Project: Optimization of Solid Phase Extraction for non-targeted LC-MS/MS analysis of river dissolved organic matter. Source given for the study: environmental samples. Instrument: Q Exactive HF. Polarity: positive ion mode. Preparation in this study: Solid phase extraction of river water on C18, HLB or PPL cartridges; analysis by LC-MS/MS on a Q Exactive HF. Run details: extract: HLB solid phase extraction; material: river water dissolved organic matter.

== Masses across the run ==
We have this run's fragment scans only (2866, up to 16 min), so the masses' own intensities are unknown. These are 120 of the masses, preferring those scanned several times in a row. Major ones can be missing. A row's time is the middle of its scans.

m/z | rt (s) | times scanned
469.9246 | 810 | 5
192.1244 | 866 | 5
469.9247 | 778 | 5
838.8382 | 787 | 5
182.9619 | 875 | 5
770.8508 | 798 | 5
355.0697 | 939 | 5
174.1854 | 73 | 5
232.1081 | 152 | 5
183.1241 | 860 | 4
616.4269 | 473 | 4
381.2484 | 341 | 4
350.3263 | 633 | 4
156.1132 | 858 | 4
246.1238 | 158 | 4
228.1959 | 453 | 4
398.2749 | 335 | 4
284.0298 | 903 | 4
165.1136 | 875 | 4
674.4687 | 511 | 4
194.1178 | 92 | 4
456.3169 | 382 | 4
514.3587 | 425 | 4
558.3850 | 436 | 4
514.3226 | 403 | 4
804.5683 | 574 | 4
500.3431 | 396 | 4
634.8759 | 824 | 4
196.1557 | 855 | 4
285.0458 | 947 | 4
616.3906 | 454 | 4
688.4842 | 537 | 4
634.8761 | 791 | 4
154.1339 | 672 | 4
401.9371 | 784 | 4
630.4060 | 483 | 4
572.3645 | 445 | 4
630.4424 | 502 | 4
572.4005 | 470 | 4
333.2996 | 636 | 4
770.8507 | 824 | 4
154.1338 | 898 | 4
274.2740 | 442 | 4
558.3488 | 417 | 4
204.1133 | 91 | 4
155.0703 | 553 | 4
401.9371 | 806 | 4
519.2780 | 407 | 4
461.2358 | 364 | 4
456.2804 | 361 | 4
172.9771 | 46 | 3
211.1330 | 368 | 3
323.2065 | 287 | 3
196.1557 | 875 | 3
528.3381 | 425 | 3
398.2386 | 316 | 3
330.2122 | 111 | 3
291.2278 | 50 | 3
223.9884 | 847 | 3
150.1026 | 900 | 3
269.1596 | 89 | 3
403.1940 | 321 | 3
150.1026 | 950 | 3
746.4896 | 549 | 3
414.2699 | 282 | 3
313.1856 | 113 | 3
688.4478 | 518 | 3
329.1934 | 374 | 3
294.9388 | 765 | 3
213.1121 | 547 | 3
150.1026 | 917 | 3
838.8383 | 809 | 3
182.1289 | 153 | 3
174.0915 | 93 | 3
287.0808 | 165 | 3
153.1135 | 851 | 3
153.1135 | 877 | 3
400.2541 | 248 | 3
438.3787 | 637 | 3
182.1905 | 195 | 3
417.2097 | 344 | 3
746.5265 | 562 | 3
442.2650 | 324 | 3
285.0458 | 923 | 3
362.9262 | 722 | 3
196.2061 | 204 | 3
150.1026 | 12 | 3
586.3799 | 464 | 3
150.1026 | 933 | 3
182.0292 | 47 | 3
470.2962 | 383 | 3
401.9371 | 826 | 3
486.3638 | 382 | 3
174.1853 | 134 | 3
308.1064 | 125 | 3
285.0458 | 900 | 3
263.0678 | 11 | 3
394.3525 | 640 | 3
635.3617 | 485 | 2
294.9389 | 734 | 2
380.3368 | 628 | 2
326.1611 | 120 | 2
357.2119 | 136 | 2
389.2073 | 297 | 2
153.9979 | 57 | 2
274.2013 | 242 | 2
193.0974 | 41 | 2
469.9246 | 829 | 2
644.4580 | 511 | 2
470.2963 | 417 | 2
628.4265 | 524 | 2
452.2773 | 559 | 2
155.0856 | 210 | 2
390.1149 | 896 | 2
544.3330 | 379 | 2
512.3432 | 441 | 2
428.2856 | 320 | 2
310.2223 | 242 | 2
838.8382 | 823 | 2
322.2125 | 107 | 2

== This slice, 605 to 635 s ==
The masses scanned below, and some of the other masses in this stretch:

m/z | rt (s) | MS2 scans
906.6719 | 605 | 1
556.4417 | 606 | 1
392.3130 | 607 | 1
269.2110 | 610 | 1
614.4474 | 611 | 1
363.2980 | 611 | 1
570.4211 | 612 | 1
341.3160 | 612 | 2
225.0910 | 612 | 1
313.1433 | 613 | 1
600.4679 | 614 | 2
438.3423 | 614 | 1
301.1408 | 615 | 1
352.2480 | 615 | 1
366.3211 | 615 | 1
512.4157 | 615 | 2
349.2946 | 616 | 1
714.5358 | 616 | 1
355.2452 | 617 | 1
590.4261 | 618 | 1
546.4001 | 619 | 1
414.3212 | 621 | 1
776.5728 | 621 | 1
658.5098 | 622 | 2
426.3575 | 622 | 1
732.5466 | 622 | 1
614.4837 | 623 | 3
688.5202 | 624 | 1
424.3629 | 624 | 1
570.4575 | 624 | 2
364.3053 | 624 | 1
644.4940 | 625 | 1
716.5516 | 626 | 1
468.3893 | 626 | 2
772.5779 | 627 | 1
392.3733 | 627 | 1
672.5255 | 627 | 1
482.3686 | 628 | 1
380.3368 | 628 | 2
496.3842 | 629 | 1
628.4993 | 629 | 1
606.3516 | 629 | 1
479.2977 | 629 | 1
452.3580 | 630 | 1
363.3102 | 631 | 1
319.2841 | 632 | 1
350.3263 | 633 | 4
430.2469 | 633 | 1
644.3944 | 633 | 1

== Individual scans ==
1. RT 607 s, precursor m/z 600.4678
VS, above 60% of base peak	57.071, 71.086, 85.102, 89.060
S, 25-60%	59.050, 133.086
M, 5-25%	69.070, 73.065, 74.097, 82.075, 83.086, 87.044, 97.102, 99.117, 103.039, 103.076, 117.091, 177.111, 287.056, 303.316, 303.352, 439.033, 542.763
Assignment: [M+NH4]+ of C30H62O10; a weak lead is CCCCCCCCCCOCC(C)OCC(C)OCCOCCOCCOCCOCCOCCOCCO or something close to it. Confidence 0.64. Class: Organooxygen compounds.
Annotated peaks:
  57.071 C4H9+
  59.050 C3H7O+
  69.070 C5H9+
  71.086 C5H11+
  73.065 C4H9O+
  83.086 C6H11+
  85.102 C6H13+
  87.044 C4H7O2+
  89.060 C4H9O2+
  97.102 C7H13+
  99.117 C7H15+
  103.039 C4H7O3+
  103.076 C5H11O2+
  117.091 C6H13O2+
  133.086 C6H13O3+

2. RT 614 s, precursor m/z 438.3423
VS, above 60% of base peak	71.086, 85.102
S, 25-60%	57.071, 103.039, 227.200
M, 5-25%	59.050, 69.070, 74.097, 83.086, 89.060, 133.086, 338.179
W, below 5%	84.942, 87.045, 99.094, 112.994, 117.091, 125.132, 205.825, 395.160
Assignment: Likely formula C22H44O7 ([M+NH4]+, ion C22H48NO7+). Confidence 0.98.
Annotated peaks:
  57.071 C4H9+
  59.050 C3H7O+
  69.070 C5H9+
  71.086 C5H11+
  83.086 C6H11+
  85.102 C6H13+
  89.060 C4H9O2+
  103.039 C4H7O3+
  133.086 C6H13O3+
  227.200 C14H27O2+

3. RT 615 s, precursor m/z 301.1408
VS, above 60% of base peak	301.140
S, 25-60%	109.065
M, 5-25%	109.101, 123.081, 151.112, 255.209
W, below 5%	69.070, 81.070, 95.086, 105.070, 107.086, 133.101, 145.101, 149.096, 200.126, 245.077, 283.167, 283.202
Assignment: Ion formula probably C16H22NaO4+. Confidence 0.51.
Annotated peaks:
  69.070 C5H9+
  81.070 C6H9+
  95.086 C7H11+
  105.070 C8H9+
  107.086 C8H11+
  109.065 C7H9O+
  109.101 C8H13+
  123.081 C8H11O+
  133.101 C10H13+
  145.101 C11H13+
  149.096 C10H13O+
  151.112 C10H15O+
  301.140 C16H22NaO4+ precursor

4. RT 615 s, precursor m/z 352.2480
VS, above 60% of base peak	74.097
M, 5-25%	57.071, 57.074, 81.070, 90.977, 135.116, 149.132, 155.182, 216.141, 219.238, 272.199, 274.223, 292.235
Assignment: The ion is C20H34NO4+. Confidence 0.92.
Annotated peaks:
  57.071 C4H9+
  74.097 C4H12N+
  81.070 C6H9+
  149.132 C11H17+

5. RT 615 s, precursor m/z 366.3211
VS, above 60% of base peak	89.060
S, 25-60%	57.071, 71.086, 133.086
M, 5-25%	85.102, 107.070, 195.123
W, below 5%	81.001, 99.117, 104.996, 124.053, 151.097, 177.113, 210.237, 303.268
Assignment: [M+NH4]+ of C19H40O5; a weak lead is 2-[2-[2-(2-undecoxyethoxy)ethoxy]ethoxy]ethanol, CCCCCCCCCCCOCCOCCOCCOCCO or something close to it. Confidence 0.67.
Annotated peaks:
  57.071 C4H9+
  71.086 C5H11+
  85.102 C6H13+
  99.117 C7H15+
  107.070 C4H11O3+
  195.123 C8H19O5+

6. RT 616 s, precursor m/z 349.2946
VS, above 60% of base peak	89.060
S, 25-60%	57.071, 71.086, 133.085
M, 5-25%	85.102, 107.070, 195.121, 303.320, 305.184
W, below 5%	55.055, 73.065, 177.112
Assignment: Comes out with scan 5, and together they fit one molecule, C19H40O5, as [M+NH4]+ there and [M+H]+ here. Likely 2-[2-[2-(2-undecoxyethoxy)ethoxy]ethoxy]ethanol, CCCCCCCCCCCOCCOCCOCCOCCO or a close isomer (C19H40O5, [M+H]+). Confidence 0.72.
Annotated peaks:
  57.071 C4H9+
  71.086 C5H11+
  73.065 C4H9O+
  85.102 C6H13+
  107.070 C4H11O3+

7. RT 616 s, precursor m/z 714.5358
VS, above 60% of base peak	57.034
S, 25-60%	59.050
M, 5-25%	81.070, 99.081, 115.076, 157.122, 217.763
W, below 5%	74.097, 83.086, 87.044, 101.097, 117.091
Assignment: Ion formula probably C36H76NO12+. Confidence 0.57.
Annotated peaks:
  57.034 C3H5O+
  59.050 C3H7O+
  81.070 C6H9+
  99.081 C6H11O+
  115.076 C6H11O2+
  117.091 C6H13O2+
  157.122 C9H17O2+
Ranked candidates for C36H72O12 [M+NH4]+:
  C=CCOCC(C)OCC(C)OCC(C)OCC(C)OCC(C)OCC(C)OCC(C)OCC(C)OCC(C)OCC(C)OCC(C)O (in silico) (14%)
  none of these (86%)

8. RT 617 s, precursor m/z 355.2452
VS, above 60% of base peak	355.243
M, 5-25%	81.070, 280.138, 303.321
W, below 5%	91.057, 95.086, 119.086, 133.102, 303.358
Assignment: Reads as siloxane background ion. This scan alone may not settle the call. Confidence 0.93.

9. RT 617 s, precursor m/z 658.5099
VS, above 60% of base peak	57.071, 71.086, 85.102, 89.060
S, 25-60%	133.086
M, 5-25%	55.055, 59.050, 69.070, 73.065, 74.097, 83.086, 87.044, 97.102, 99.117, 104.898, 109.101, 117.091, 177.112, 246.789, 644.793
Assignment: [M+NH4]+ of C33H68O11; a weak lead is C13-Alcohol-10-ethoxylate, CCCCCCCCCCCCCOCCOCCOCCOCCOCCOCCOCCOCCOCCOCCO or something close to it. Confidence 0.52.
Annotated peaks:
  55.055 C4H7+
  57.071 C4H9+
  59.050 C3H7O+
  69.070 C5H9+
  71.086 C5H11+
  73.065 C4H9O+
  83.086 C6H11+
  85.102 C6H13+
  87.044 C4H7O2+
  89.060 C4H9O2+
  97.102 C7H13+
  99.117 C7H15+
  109.101 C8H13+
  117.091 C6H13O2+
  133.086 C6H13O3+
  177.112 C8H17O4+
Ranked candidates for C33H68O11 [M+NH4]+:
  C13-Alcohol-10-ethoxylate, CCCCCCCCCCCCCOCCOCCOCCOCCOCCOCCOCCOCCOCCOCCO (19%)
  CCCCCCCCCCOCC(C)OCC(C)OCC(C)OCCOCCOCCOCCOCCOCCOCCO (4%)
  CCCCCCCCCCCCOCC(C)OCCOCCOCCOCCOCCOCCOCCOCCOCCO (in silico) (3%)
  CCCCCCCCCCCOCC(C)OCC(C)OCCOCCOCCOCCOCCOCCOCCOCCO (in silico) (3%)
  none of these (71%)

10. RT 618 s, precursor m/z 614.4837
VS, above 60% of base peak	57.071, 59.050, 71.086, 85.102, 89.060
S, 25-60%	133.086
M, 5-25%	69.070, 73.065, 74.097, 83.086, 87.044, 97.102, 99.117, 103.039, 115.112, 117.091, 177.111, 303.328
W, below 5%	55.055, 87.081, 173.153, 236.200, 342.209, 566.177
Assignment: [M+NH4]+ of C31H64O10; a weak lead is CCCCCCCCCCCCCOCCOCCOCCOCCOCCOCCOCCOCCOCCO or something close to it. Confidence 0.52.
Annotated peaks:
  57.071 C4H9+
  59.050 C3H7O+
  69.070 C5H9+
  71.086 C5H11+
  73.065 C4H9O+
  83.086 C6H11+
  85.102 C6H13+
  87.044 C4H7O2+
  87.081 C5H11O+
  89.060 C4H9O2+
  97.102 C7H13+
  99.117 C7H15+
  103.039 C4H7O3+
  115.112 C7H15O+
  117.091 C6H13O2+
  133.086 C6H13O3+
  173.153 C10H21O2+
  177.111 C8H17O4+
Ranked candidates for C31H64O10 [M+NH4]+:
  CCCCCCCCCCCCCOCCOCCOCCOCCOCCOCCOCCOCCOCCO (9%)
  CCCCCCCCCCOCC(C)OCC(C)OCC(C)OCCOCCOCCOCCOCCOCCO (7%)
  CCCCCCCOCC(C)OCC(C)OCC(C)OCC(C)OCC(C)OCC(C)OCCOCCOCCO (in silico) (5%)
  none of these (79%)

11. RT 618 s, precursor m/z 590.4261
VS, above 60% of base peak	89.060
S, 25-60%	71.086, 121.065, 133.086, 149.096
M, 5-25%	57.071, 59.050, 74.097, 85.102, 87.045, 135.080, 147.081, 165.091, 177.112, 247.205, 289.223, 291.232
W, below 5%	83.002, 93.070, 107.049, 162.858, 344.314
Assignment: The ion is C31H60NO9+. Confidence 1.00. Class: Phenol ethers.
Annotated peaks:
  57.071 C4H9+
  59.050 C3H7O+
  71.086 C5H11+
  85.102 C6H13+
  87.045 C4H7O2+
  93.070 C7H9+
  107.049 C7H7O+
  121.065 C8H9O+
  135.080 C9H11O+
  147.081 C10H11O+
  149.096 C10H13O+
  165.091 C10H13O2+
  291.232 C19H31O2+

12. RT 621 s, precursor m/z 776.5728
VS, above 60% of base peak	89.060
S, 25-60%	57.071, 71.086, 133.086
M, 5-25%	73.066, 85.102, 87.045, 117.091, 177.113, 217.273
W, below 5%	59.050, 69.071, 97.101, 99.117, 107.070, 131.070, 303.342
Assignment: Likely formula C38H78O14 ([M+NH4]+, ion C38H82NO14+). Confidence 0.92.
Annotated peaks:
  57.071 C4H9+
  71.086 C5H11+
  73.066 C4H9O+
  85.102 C6H13+
  87.045 C4H7O2+
  89.060 C4H9O2+
  117.091 C6H13O2+
  133.086 C6H13O3+
  177.113 C8H17O4+
Ranked candidates for C38H78O14 [M+NH4]+:
  CCCCCCCCCCCCOCCOCCOCCOCCOCCOCCOCCOCCOCCOCCOCCOCCOCCO (47%)
  none of these (53%)

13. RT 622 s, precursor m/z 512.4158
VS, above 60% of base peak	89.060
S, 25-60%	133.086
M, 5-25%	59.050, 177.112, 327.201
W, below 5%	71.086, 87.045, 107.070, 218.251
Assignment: Likely formula C26H54O8 ([M+NH4]+, ion C26H58NO8+). Confidence 0.95.
Annotated peaks:
  59.050 C3H7O+
  89.060 C4H9O2+
  133.086 C6H13O3+
  177.112 C8H17O4+
  327.201 C14H31O8+

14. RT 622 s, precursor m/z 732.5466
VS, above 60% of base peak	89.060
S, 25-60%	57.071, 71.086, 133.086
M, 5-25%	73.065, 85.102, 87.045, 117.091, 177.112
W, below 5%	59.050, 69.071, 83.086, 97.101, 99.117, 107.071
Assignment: Likely formula C36H74O13 ([M+NH4]+, ion C36H78NO13+). Confidence 0.91.
Annotated peaks:
  57.071 C4H9+
  71.086 C5H11+
  73.065 C4H9O+
  85.102 C6H13+
  87.045 C4H7O2+
  89.060 C4H9O2+
  117.091 C6H13O2+
  133.086 C6H13O3+
  177.112 C8H17O4+
Ranked candidates for C36H74O13 [M+NH4]+:
  CCCCCCCCCCCCOCCOCCOCCOCCOCCOCCOCCOCCOCCOCCOCCOCCO (46%)
  none of these (54%)

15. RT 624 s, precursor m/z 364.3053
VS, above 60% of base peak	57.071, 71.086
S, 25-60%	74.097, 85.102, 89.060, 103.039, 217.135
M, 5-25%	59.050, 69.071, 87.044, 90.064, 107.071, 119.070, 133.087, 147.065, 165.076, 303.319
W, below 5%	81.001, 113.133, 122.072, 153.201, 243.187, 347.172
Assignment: The ion is C19H42NO5+. Confidence 0.99.
Annotated peaks:
  57.071 C4H9+
  59.050 C3H7O+
  69.071 C5H9+
  71.086 C5H11+
  85.102 C6H13+
  87.044 C4H7O2+
  103.039 C4H7O3+
  107.071 C4H11O3+
  113.133 C8H17+
  119.070 C5H11O3+
  147.065 C6H11O4+
  165.076 C6H13O5+

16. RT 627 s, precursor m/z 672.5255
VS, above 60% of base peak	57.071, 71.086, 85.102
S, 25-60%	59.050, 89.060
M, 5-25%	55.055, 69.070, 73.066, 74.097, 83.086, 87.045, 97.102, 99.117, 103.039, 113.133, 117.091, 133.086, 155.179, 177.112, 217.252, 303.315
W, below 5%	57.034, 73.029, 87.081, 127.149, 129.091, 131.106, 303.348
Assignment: Likely formula C34H70O11 ([M+NH4]+, ion C34H74NO11+). Confidence 0.94. Class: Organooxygen compounds.
Annotated peaks:
  55.055 C4H7+
  57.071 C4H9+
  59.050 C3H7O+
  69.070 C5H9+
  71.086 C5H11+
  73.066 C4H9O+
  83.086 C6H11+
  85.102 C6H13+
  87.045 C4H7O2+
  89.060 C4H9O2+
  97.102 C7H13+
  99.117 C7H15+
  103.039 C4H7O3+
  113.133 C8H17+
  117.091 C6H13O2+
  133.086 C6H13O3+
  155.179 C11H23+
  177.112 C8H17O4+
Ranked candidates for C34H70O11 [M+NH4]+:
  CCCCCCCCCCOCC(C)OCC(C)OCC(C)OCC(C)OCCOCCOCCOCCOCCOCCO (in silico) (15%)
  none of these (85%)

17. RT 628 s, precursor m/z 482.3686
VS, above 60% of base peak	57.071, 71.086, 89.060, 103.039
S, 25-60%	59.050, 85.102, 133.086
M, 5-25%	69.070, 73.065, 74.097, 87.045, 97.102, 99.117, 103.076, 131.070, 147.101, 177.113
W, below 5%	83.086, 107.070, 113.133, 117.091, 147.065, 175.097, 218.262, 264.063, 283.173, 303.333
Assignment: Likely formula C24H48O8 ([M+NH4]+, ion C24H52NO8+). Confidence 0.98.
Annotated peaks:
  57.071 C4H9+
  59.050 C3H7O+
  69.070 C5H9+
  71.086 C5H11+
  73.065 C4H9O+
  85.102 C6H13+
  87.045 C4H7O2+
  89.060 C4H9O2+
  97.102 C7H13+
  99.117 C7H15+
  103.039 C4H7O3+
  103.076 C5H11O2+
  131.070 C6H11O3+
  133.086 C6H13O3+
  147.101 C7H15O3+
  177.113 C8H17O4+
Ranked candidates for C24H48O8 [M+NH4]+:
  3,6,9,12,15,18-Hexaoxatriacontanoic acid, CCCCCCCCCCCCOCCOCCOCCOCCOCCOCC(=O)O (24%)
  CCCCCCCCOCCOCCOCCOCCOCCOCC(=O)OC(C)(C)C (7%)
  none of these (69%)

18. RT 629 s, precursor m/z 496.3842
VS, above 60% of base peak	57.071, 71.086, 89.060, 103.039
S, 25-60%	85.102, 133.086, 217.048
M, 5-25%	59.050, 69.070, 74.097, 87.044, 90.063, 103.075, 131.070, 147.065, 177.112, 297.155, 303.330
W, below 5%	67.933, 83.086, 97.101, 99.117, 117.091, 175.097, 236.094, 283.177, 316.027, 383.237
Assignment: [M+NH4]+ of C25H50O8; a weak lead is CCCCCCCCCCCCCOCCOCCOCCOCCOCCOCC(=O)O or something close to it. Confidence 0.58.
Annotated peaks:
  57.071 C4H9+
  59.050 C3H7O+
  69.070 C5H9+
  71.086 C5H11+
  83.086 C6H11+
  85.102 C6H13+
  87.044 C4H7O2+
  89.060 C4H9O2+
  103.039 C4H7O3+
  103.075 C5H11O2+
  117.091 C6H13O2+
  131.070 C6H11O3+
  133.086 C6H13O3+
  147.065 C6H11O4+
  175.097 C8H15O4+
  177.112 C8H17O4+
  297.155 C12H25O8+

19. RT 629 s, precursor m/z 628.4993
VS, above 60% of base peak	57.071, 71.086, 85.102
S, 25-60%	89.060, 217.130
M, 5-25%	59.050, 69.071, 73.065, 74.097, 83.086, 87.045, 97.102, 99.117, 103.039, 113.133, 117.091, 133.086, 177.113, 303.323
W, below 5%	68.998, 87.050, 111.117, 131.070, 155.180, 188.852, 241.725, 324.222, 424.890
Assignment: The ion is C32H70NO10+. Confidence 0.96.
Annotated peaks:
  57.071 C4H9+
  59.050 C3H7O+
  69.071 C5H9+
  71.086 C5H11+
  73.065 C4H9O+
  83.086 C6H11+
  85.102 C6H13+
  87.045 C4H7O2+
  89.060 C4H9O2+
  97.102 C7H13+
  99.117 C7H15+
  103.039 C4H7O3+
  113.133 C8H17+
  117.091 C6H13O2+
  131.070 C6H11O3+
  133.086 C6H13O3+
  155.180 C11H23+
  177.113 C8H17O4+

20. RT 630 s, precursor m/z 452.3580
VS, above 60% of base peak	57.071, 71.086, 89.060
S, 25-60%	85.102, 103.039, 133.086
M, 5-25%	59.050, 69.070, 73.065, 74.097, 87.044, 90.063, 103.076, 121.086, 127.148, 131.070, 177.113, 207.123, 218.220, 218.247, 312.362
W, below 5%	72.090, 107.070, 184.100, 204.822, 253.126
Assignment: The ion is C23H50NO7+. Confidence 0.99.
Annotated peaks:
  57.071 C4H9+
  59.050 C3H7O+
  69.070 C5H9+
  71.086 C5H11+
  73.065 C4H9O+
  85.102 C6H13+
  87.044 C4H7O2+
  89.060 C4H9O2+
  103.039 C4H7O3+
  103.076 C5H11O2+
  107.070 C4H11O3+
  121.086 C5H13O3+
  127.148 C9H19+
  131.070 C6H11O3+
  133.086 C6H13O3+
  177.113 C8H17O4+
  207.123 C9H19O5+
  312.362 C21H46N+

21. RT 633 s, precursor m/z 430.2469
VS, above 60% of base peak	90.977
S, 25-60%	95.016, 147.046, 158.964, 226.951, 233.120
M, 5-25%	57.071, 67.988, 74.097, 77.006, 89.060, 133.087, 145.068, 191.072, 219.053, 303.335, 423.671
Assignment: By mass alone: 89.060 C4H9O2+, 74.097 C4H12N+. Possible markers: 89.060 (polyethylene glycol unit). Formula: undetermined. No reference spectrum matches.

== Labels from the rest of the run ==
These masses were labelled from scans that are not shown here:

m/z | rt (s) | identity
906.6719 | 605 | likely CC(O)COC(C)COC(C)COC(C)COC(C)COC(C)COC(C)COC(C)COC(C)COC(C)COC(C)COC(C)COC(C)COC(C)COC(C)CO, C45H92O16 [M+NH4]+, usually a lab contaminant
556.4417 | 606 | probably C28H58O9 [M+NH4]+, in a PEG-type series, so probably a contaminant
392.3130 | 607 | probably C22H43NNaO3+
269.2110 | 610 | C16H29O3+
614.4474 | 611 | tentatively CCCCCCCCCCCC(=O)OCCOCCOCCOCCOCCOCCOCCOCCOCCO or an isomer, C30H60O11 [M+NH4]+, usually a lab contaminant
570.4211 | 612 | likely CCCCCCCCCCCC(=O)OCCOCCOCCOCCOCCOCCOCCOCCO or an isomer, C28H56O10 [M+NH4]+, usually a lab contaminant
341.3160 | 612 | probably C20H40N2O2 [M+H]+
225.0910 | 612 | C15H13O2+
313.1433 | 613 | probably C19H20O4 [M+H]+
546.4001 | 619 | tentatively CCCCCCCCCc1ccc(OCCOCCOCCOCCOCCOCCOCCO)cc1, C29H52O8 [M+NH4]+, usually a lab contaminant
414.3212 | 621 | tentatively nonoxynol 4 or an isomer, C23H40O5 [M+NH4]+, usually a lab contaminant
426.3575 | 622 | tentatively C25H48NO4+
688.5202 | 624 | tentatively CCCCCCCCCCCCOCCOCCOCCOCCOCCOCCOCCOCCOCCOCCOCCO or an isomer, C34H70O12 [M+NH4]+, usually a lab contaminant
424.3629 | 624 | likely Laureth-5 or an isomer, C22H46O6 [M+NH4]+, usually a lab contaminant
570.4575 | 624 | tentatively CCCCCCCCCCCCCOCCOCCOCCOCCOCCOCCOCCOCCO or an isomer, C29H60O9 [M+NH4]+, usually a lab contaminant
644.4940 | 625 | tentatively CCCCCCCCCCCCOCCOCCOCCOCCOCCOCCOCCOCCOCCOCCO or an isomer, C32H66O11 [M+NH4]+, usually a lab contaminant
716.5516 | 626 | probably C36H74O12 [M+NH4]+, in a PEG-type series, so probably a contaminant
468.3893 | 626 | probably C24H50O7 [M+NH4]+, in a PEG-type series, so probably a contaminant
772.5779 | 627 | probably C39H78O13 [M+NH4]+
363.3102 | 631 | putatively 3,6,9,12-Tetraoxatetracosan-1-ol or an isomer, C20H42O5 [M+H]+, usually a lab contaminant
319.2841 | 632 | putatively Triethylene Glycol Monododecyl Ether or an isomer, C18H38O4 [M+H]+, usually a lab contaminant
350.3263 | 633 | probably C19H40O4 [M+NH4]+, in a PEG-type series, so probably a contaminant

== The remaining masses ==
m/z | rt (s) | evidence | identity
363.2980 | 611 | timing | probably [M+Na]+ of the molecule that gives 341.3160 (C20H40N2O2)
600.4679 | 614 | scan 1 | tentatively CCCCCCCCCCOCC(C)OCC(C)OCCOCCOCCOCCOCCOCCOCCO or an isomer, C30H62O10 [M+NH4]+, usually a lab contaminant
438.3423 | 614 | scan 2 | probably C22H44O7 [M+NH4]+
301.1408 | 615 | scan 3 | tentatively C16H22NaO4+
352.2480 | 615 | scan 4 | C20H34NO4+
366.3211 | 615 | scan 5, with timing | probably [M+NH4]+ of the molecule that gives 349.2946 (C19H40O5), usually a lab contaminant
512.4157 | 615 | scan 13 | probably C26H54O8 [M+NH4]+, in a PEG-type series, so probably a contaminant
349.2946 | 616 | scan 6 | likely 2-[2-[2-(2-undecoxyethoxy)ethoxy]ethoxy]ethanol or an isomer, C19H40O5 [M+H]+, usually a lab contaminant
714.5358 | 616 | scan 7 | tentatively C36H76NO12+
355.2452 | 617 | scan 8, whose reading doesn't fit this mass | unassigned
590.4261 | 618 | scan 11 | C31H60NO9+
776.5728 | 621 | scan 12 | probably C38H78O14 [M+NH4]+, in a PEG-type series, so probably a contaminant
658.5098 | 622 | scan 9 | tentatively C13-Alcohol-10-ethoxylate or an isomer, C33H68O11 [M+NH4]+, usually a lab contaminant
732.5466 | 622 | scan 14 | probably C36H74O13 [M+NH4]+, in a PEG-type series, so probably a contaminant
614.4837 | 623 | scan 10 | tentatively CCCCCCCCCCCCCOCCOCCOCCOCCOCCOCCOCCOCCOCCO or an isomer, C31H64O10 [M+NH4]+, usually a lab contaminant
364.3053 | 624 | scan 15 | C19H42NO5+
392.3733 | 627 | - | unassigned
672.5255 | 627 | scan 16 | probably C34H70O11 [M+NH4]+, in a PEG-type series, so probably a contaminant
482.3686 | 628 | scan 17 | probably C24H48O8 [M+NH4]+
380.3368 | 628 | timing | probably [M+NH4]+ of the molecule that gives 363.3102 (putatively 3,6,9,12-Tetraoxatetracosan-1-ol or an isomer), usually a lab contaminant
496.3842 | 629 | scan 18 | tentatively CCCCCCCCCCCCCOCCOCCOCCOCCOCCOCC(=O)O or an isomer, C25H50O8 [M+NH4]+, usually a lab contaminant
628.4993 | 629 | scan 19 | C32H70NO10+, in a PEG-type series, so probably a contaminant
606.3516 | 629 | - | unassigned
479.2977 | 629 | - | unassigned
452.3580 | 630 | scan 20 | C23H50NO7+
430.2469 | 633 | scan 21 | unassigned
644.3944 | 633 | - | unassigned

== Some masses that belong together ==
- At 612 s, 2 masses probably come from one molecule, C20H40N2O2: 341.3160 [M+H]+ and 363.2980 [M+Na]+.
- At 616 s, 2 masses probably come from one molecule, likely 2-[2-[2-(2-undecoxyethoxy)ethoxy]ethoxy]ethanol or an isomer (C19H40O5), usually a lab contaminant: 349.2946 [M+H]+ and 366.3211 [M+NH4]+.
- At 631 s, 2 masses probably come from one molecule, putatively 3,6,9,12-Tetraoxatetracosan-1-ol or an isomer (C20H42O5), usually a lab contaminant: 363.3102 [M+H]+ and 380.3368 [M+NH4]+.